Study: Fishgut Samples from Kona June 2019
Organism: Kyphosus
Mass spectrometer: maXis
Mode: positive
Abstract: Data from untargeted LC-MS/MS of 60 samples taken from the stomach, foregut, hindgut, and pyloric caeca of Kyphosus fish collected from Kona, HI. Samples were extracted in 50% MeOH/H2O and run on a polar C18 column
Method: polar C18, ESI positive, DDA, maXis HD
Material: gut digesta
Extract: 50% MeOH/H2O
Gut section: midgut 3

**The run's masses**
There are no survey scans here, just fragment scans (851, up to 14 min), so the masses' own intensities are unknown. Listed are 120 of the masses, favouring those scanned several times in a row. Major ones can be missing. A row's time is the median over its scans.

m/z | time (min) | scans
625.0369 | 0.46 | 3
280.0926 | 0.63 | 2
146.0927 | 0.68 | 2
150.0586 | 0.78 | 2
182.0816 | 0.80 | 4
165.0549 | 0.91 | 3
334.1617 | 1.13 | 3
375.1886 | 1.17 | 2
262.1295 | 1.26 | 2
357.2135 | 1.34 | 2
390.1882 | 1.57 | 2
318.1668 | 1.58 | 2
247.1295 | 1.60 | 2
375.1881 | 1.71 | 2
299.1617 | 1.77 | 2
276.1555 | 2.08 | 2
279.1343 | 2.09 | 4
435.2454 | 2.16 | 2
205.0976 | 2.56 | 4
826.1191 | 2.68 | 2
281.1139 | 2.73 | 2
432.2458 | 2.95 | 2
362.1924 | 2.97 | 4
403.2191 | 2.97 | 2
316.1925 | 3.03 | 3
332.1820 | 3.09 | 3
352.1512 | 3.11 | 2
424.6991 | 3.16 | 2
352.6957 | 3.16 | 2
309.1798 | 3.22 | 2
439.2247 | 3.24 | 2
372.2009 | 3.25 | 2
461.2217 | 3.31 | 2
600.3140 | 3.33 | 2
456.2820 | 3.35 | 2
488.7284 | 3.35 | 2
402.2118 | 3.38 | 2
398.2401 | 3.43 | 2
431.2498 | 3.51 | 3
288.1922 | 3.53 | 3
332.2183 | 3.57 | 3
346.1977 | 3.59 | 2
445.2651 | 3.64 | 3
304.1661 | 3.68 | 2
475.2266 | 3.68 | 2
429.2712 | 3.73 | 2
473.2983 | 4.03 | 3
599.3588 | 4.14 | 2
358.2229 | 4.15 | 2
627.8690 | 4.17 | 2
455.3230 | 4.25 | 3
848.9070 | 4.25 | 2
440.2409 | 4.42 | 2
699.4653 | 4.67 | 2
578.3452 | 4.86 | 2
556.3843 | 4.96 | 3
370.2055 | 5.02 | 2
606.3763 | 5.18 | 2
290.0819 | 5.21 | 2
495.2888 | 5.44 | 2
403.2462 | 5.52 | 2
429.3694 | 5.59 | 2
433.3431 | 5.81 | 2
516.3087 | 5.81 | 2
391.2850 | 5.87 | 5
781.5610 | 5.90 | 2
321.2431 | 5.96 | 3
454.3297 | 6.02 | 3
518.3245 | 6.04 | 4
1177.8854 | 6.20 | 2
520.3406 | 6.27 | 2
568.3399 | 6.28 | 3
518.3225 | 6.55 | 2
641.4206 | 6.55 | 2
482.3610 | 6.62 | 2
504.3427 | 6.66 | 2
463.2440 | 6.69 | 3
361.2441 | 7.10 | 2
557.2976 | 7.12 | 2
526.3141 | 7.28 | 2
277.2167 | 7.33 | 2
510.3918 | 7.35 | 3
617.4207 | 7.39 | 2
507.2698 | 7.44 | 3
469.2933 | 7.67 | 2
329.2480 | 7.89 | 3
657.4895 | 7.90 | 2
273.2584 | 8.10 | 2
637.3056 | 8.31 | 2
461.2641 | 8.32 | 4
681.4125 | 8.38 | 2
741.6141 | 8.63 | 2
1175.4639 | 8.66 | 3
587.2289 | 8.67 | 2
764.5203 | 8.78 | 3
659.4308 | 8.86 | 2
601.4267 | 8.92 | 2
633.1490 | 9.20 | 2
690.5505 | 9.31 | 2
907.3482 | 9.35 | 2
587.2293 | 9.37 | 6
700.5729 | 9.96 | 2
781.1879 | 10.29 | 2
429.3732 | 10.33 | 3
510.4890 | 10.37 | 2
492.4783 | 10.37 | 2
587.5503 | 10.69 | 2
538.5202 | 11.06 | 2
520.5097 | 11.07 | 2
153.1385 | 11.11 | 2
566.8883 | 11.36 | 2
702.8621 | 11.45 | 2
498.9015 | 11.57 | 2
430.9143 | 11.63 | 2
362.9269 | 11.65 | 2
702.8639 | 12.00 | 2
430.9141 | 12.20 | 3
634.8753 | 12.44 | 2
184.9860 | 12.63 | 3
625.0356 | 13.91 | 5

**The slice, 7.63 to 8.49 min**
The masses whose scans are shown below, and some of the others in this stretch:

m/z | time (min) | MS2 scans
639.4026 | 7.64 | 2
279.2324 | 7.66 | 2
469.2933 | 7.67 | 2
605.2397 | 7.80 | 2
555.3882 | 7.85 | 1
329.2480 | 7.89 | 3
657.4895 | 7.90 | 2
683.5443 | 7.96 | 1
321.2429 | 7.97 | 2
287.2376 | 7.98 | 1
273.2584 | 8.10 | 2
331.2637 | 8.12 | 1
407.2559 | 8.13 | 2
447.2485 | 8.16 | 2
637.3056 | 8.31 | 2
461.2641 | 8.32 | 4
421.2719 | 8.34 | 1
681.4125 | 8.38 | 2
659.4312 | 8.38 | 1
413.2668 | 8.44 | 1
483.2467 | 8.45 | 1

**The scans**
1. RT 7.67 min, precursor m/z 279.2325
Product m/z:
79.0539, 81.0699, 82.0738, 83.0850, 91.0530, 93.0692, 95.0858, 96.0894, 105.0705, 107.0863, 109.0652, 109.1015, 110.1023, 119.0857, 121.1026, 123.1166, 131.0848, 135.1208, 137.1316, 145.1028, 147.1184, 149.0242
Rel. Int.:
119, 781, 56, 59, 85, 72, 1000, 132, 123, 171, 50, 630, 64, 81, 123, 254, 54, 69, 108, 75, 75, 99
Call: Likely the lipid FA 18:3 (C18H30O2, [M+H]+). Confidence 0.81.
Peak assignments:
- 79.0539: C6H7+
- 81.0699: C6H9+
- 83.0850: C6H11+
- 93.0692: C7H9+
- 95.0858: C7H11+
- 105.0705: C8H9+
- 107.0863: C8H11+
- 109.0652: C7H9O+
- 109.1015: C8H13+
- 119.0857: C9H11+
- 123.1166: C9H15+
- 131.0848: C10H11+
- 137.1316: C10H17+

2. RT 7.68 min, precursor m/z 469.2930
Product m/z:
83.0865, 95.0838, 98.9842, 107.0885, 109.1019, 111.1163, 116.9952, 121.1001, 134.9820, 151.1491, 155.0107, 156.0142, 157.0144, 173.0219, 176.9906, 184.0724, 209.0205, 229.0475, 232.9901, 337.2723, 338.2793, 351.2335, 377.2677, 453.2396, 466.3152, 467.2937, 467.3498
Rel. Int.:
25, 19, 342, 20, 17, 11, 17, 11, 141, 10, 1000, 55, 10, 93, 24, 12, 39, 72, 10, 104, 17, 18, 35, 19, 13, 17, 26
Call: A weak lead: LPG O-16:1, C22H45O8P, [M+H]+. Confidence 0.67.
Peak assignments:
- 98.9842: H4O4P+
- 155.0107: C3H8O5P+
- 173.0219: C3H10O6P+
- 229.0475: C6H14O7P+

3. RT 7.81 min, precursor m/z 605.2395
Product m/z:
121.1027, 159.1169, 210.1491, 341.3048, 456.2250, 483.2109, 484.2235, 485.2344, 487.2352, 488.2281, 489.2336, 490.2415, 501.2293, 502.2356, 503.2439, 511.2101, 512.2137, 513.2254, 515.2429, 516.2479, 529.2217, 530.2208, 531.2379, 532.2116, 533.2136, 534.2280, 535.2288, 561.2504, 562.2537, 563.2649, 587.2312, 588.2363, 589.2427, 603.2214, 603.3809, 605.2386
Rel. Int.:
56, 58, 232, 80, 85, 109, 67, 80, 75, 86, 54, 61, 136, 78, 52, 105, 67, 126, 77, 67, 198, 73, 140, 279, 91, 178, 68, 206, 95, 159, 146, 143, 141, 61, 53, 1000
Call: Ion C35H33N4O6+, likely [M+H]+ of C35H32N4O6; structure open.

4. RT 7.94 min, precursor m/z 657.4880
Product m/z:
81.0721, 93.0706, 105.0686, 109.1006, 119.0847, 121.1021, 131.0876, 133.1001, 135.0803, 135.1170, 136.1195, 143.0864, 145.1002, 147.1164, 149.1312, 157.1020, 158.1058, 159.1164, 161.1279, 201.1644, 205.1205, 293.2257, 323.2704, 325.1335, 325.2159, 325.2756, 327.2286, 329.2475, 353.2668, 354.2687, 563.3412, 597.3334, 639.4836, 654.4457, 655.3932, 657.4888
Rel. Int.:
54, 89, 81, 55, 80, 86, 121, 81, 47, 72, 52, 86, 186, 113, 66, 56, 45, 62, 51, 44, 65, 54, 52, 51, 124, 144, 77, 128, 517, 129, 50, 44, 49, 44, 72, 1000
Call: Best ion formula, uncertain: C44H65O4+. This ion alone may not settle the call.

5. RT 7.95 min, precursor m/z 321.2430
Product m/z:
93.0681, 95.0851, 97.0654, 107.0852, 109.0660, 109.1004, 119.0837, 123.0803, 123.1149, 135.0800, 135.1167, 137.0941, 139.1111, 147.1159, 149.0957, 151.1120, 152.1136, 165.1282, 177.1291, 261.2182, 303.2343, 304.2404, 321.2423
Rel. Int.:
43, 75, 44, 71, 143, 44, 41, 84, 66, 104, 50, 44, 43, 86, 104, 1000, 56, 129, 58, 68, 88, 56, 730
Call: Ion C20H33O3+, likely [M+H]+ of C20H32O3; structure open. Confidence 0.80.
Possible structures for C20H32O3 [M+H]+ (probability):
- 11-(3,4-dimethyl-5-propylfuran-2-yl)undec-10-enoic acid, CCCc1oc(C=CCCCCCCCCC(=O)O)c(C)c1C, p=0.33
- none of these, p=0.67
Peak assignments:
- 95.0851: C7H11+
- 97.0654: C6H9O+
- 107.0852: C8H11+
- 109.1004: C8H13+
- 123.0803: C8H11O+
- 135.0800: C9H11O+
- 135.1167: C10H15+
- 139.1111: C9H15O+
- 149.0957: C10H13O+
- 151.1120: C10H15O+
- 165.1282: C11H17O+
- 321.2423: C20H33O3+ (precursor)

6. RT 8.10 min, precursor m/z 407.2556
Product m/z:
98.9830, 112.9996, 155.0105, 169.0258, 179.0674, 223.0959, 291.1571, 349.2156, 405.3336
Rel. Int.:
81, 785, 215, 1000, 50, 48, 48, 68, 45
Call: Ion C20H40O6P+, likely [M+H]+ of C20H39O6P; structure open. This scan alone may not settle the call. Confidence 0.75.
Possible structures (probability):
- CCCCCCCCCCCCCCCC(=O)OCC1COP(=O)(OC)O1 as [M+H]+ (in silico), p=0.11
- CCCCCCCCCCCCCCCC(=O)OCC(O)COP(=O)(O)OC as [M+H-H2O]+, p=0.06
- none of these, p=0.83
Peak assignments:
- 112.9996: CH6O4P+
- 155.0105: C3H8O5P+
- 169.0258: C4H10O5P+
- 349.2156: C17H34O5P+

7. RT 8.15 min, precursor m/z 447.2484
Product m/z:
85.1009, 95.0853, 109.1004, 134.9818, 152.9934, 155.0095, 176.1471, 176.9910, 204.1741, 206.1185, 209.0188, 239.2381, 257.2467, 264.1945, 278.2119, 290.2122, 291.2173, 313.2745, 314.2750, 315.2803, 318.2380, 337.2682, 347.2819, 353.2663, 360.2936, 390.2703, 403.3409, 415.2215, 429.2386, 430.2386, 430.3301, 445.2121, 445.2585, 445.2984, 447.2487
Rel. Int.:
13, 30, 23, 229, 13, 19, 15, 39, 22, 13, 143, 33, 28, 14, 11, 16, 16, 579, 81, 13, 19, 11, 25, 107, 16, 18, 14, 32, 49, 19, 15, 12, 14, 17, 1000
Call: [M+Na]+ of C20H41O7P; a weak lead is CCCCCCCCCCCCCCCC(=O)OCC(O)COP(=O)(O)OC or something close to it. Confidence 0.59.
Peak assignments:
- 95.0853: C7H11+
- 134.9818: CH5NaO4P+
- 209.0188: C4H11NaO6P+
- 239.2381: C16H31O+
- 257.2467: C16H33O2+
- 313.2745: C19H37O3+
- 353.2663: C19H38NaO4+
- 415.2215: C19H37NaO6P+
- 429.2386: C20H39NaO6P+
- 447.2487: C20H41NaO7P+ (precursor)

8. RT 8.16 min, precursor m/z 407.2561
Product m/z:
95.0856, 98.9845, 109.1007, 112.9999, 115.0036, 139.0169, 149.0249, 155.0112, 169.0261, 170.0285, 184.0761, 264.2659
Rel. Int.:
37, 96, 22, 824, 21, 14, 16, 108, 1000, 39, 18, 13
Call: Ion C20H40O6P+, likely [M+H]+ of C20H39O6P; structure open. Confidence 0.79.
Possible structures (probability):
- CCCCCCCCCCCCCCCC(=O)OCC1COP(=O)(OC)O1 as [M+H]+ (in silico), p=0.16
- CCCCCCCCCCCCCCCC(=O)OCC(O)COP(=O)(O)OC as [M+H-H2O]+, p=0.09
- none of these, p=0.75
Peak assignments:
- 98.9845: H4O4P+
- 112.9999: CH6O4P+
- 155.0112: C3H8O5P+
- 169.0261: C4H10O5P+

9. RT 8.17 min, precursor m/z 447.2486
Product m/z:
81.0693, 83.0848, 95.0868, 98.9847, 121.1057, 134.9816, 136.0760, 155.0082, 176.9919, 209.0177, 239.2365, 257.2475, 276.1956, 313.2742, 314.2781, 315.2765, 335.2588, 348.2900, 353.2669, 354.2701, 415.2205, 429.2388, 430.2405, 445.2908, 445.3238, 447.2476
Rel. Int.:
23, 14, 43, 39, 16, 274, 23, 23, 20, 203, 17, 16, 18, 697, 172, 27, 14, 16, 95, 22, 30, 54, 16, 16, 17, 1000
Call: [M+Na]+ of C20H41O7P; a weak lead is CCCCCCCCCCCCCCCC(=O)OCC(O)COP(=O)(O)OC or something close to it. Confidence 0.60.
Peak assignments:
- 134.9816: CH5NaO4P+
- 313.2742: C19H37O3+
- 353.2669: C19H38NaO4+
- 429.2388: C20H39NaO6P+
- 447.2476: C20H41NaO7P+ (precursor)

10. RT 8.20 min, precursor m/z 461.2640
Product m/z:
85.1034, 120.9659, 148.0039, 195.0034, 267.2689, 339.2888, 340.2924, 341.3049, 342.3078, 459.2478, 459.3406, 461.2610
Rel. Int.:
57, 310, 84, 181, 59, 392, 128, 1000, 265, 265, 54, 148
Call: The ion is C21H43NaO7P+.

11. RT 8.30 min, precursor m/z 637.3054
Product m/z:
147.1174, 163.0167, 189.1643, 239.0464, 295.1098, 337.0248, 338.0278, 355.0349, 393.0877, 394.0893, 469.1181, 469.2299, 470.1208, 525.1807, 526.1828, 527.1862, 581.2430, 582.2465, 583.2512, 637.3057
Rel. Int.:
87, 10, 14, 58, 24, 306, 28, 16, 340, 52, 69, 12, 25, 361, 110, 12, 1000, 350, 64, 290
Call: Best ion formula, uncertain: C33H51O8P2+. Confidence 0.58.
Possible structures for C33H50O8P2 [M+H]+ (probability):
- CC(C)(C)c1ccc(OP2(=O)OCC3(CO2)COP(=O)(Oc2ccc(C(C)(C)C)cc2C(C)(C)C)OC3)c(C(C)(C)C)c1, p=0.47
- none of these, p=0.53
Peak assignments:
- 147.1174: C11H15+
- 239.0464: C11H12O4P+
- 337.0248: C11H15O8P2+
- 393.0877: C15H23O8P2+
- 469.1181: C21H27O8P2+
- 525.1807: C25H35O8P2+
- 581.2430: C29H43O8P2+
- 637.3057: C33H51O8P2+ (precursor)

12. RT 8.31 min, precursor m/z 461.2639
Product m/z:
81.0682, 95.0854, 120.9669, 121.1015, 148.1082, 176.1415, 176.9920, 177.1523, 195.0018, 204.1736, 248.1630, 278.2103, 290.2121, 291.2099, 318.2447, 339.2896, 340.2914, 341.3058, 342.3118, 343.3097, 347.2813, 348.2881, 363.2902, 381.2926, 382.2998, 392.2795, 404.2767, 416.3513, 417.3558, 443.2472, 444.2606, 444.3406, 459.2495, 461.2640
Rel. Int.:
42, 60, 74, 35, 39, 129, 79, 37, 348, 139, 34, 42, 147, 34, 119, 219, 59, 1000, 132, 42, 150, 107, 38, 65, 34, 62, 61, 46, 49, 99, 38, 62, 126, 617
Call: The ion is C21H43NaO7P+. This scan alone may not settle the call.

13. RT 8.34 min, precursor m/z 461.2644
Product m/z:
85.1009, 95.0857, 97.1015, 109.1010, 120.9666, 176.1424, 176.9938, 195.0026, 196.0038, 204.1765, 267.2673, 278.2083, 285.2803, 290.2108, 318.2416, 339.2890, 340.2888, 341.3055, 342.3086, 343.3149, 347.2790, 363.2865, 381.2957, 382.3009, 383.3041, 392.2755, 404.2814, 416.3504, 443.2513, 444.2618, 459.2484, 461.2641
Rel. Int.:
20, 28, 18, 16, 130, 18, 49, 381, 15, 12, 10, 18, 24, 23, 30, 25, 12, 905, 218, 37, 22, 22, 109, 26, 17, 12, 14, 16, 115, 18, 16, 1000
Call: The ion is C21H43NaO7P+.

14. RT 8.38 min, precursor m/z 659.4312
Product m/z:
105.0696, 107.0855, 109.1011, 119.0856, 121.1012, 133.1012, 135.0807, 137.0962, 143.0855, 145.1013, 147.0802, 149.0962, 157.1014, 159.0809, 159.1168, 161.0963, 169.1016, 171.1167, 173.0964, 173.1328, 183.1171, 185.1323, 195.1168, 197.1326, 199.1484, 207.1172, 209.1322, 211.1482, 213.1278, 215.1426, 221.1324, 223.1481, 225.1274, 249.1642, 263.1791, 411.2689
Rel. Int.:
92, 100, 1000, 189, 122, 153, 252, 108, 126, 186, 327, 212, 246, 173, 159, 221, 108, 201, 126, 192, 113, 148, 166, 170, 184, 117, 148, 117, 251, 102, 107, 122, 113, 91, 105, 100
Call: [M+H]+ of Fucoxanthin (C42H58O6); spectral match. CC(=O)OC1CC(C)(C)C(=C=CC(C)=CC=CC(C)=CC=CC=C(C)C=CC=C(C)C(=O)CC23OC2(C)CC(O)CC3(C)C)C(C)(O)C1.
Peak assignments:
- 107.0855: C8H11+
- 109.1011: C8H13+
- 119.0856: C9H11+
- 121.1012: C9H13+
- 133.1012: C10H13+
- 135.0807: C9H11O+
- 137.0962: C9H13O+
- 143.0855: C11H11+
- 145.1013: C11H13+
- 147.0802: C10H11O+
- 149.0962: C10H13O+
- 157.1014: C12H13+
- 159.0809: C11H11O+
- 159.1168: C12H15+
- 161.0963: C11H13O+
- 169.1016: C13H13+
- 171.1167: C13H15+
- 173.0964: C12H13O+
- 173.1328: C13H17+
- 183.1171: C14H15+
- 185.1323: C14H17+
- 195.1168: C15H15+
- 197.1326: C15H17+
- 199.1484: C15H19+
- 207.1172: C16H15+
- 209.1322: C16H17+
- 211.1482: C16H19+
- 213.1278: C15H17O+
- 215.1426: C15H19O+
- 221.1324: C17H17+
- 223.1481: C17H19+
- 225.1274: C16H17O+
- 249.1642: C19H21+
- 263.1791: C20H23+

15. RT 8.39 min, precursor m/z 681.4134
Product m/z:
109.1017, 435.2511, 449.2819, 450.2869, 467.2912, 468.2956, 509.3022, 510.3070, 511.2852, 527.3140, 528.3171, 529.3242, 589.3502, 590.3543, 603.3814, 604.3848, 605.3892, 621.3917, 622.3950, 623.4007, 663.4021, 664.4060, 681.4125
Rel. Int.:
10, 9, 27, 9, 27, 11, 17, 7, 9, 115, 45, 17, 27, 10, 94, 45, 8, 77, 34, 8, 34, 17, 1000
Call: Comes out with scan 14, and together they fit one molecule, C42H58O6, as [M+H]+ there and [M+Na]+ here. [M+Na]+ of C42H58O6, probably Fucoxanthin, CC(=O)OC1CC(C)(C)C(=C=CC(C)=CC=CC(C)=CC=CC=C(C)C=CC=C(C)C(=O)CC23OC2(C)CC(O)CC3(C)C)C(C)(O)C1. Confidence 0.81.
Possible structures for C42H58O6 [M+Na]+ (probability):
- Fucoxanthin, CC(=O)OC1CC(C)(C)C(=C=CC(C)=CC=CC(C)=CC=CC=C(C)C=CC=C(C)C(=O)CC23OC2(C)CC(O)CC3(C)C)C(C)(O)C1, p=0.81
- CC(=O)OC1CC(C)(C)C2(C=CC(C)=CC=CC(C)=CC=CC=C(C)C=CC=C(C)C(=O)CC34OC3(C)CC(O)CC4(C)C)OC2(C)C1, p=0.03
- none of these, p=0.16
Peak assignments:
- 109.1017: C8H13+
- 435.2511: C26H36NaO4+
- 449.2819: C31H38NaO+
- 467.2912: C31H40NaO2+
- 509.3022: C33H42NaO3+
- 511.2852: C34H39O4+
- 589.3502: C35H50NaO6+
- 621.3917: C40H54NaO4+
- 663.4021: C42H56NaO5+
- 681.4125: C42H58NaO6+ (precursor)

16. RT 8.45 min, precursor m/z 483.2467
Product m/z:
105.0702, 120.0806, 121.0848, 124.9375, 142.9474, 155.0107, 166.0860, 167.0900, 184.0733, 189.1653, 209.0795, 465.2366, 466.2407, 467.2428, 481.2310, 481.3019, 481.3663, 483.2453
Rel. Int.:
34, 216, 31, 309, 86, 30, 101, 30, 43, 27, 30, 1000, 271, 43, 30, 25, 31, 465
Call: Neutral losses: H2O to 465.2366. Small ions: 120.0806 C8H10N+.

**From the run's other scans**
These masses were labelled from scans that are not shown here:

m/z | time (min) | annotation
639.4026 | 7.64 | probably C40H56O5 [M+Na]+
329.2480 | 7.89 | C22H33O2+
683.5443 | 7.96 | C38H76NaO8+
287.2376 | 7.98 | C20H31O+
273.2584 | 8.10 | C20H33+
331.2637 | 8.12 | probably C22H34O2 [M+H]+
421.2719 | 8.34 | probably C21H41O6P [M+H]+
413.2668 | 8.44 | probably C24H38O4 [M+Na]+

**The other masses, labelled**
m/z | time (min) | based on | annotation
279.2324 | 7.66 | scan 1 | likely FA 18:3, C18H30O2 [M+H]+
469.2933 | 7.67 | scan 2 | tentatively LPG O-16:1, C22H45O8P [M+H]+
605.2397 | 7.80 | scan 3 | probably C35H32N4O6 [M+H]+
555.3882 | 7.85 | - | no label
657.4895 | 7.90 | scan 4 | tentatively C44H65O4+
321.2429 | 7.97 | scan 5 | probably C20H32O3 [M+H]+
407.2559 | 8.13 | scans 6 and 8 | probably C20H39O6P [M+H]+
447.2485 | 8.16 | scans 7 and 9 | tentatively CCCCCCCCCCCCCCCC(=O)OCC(O)COP(=O)(O)OC or an isomer, C20H41O7P [M+Na]+
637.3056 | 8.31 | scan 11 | tentatively C33H51O8P2+
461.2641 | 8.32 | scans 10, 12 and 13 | probably C21H43NaO7P+
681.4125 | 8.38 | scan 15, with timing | probably [M+Na]+ of the molecule that gives 659.4312 (putatively Fucoxanthin)
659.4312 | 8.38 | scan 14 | putatively Fucoxanthin, C42H58O6 [M+H]+
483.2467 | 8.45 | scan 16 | no label

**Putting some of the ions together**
- At 8.38 min, 2 masses probably come from one molecule, putatively Fucoxanthin (C42H58O6): 659.4312 [M+H]+ and 681.4125 [M+Na]+.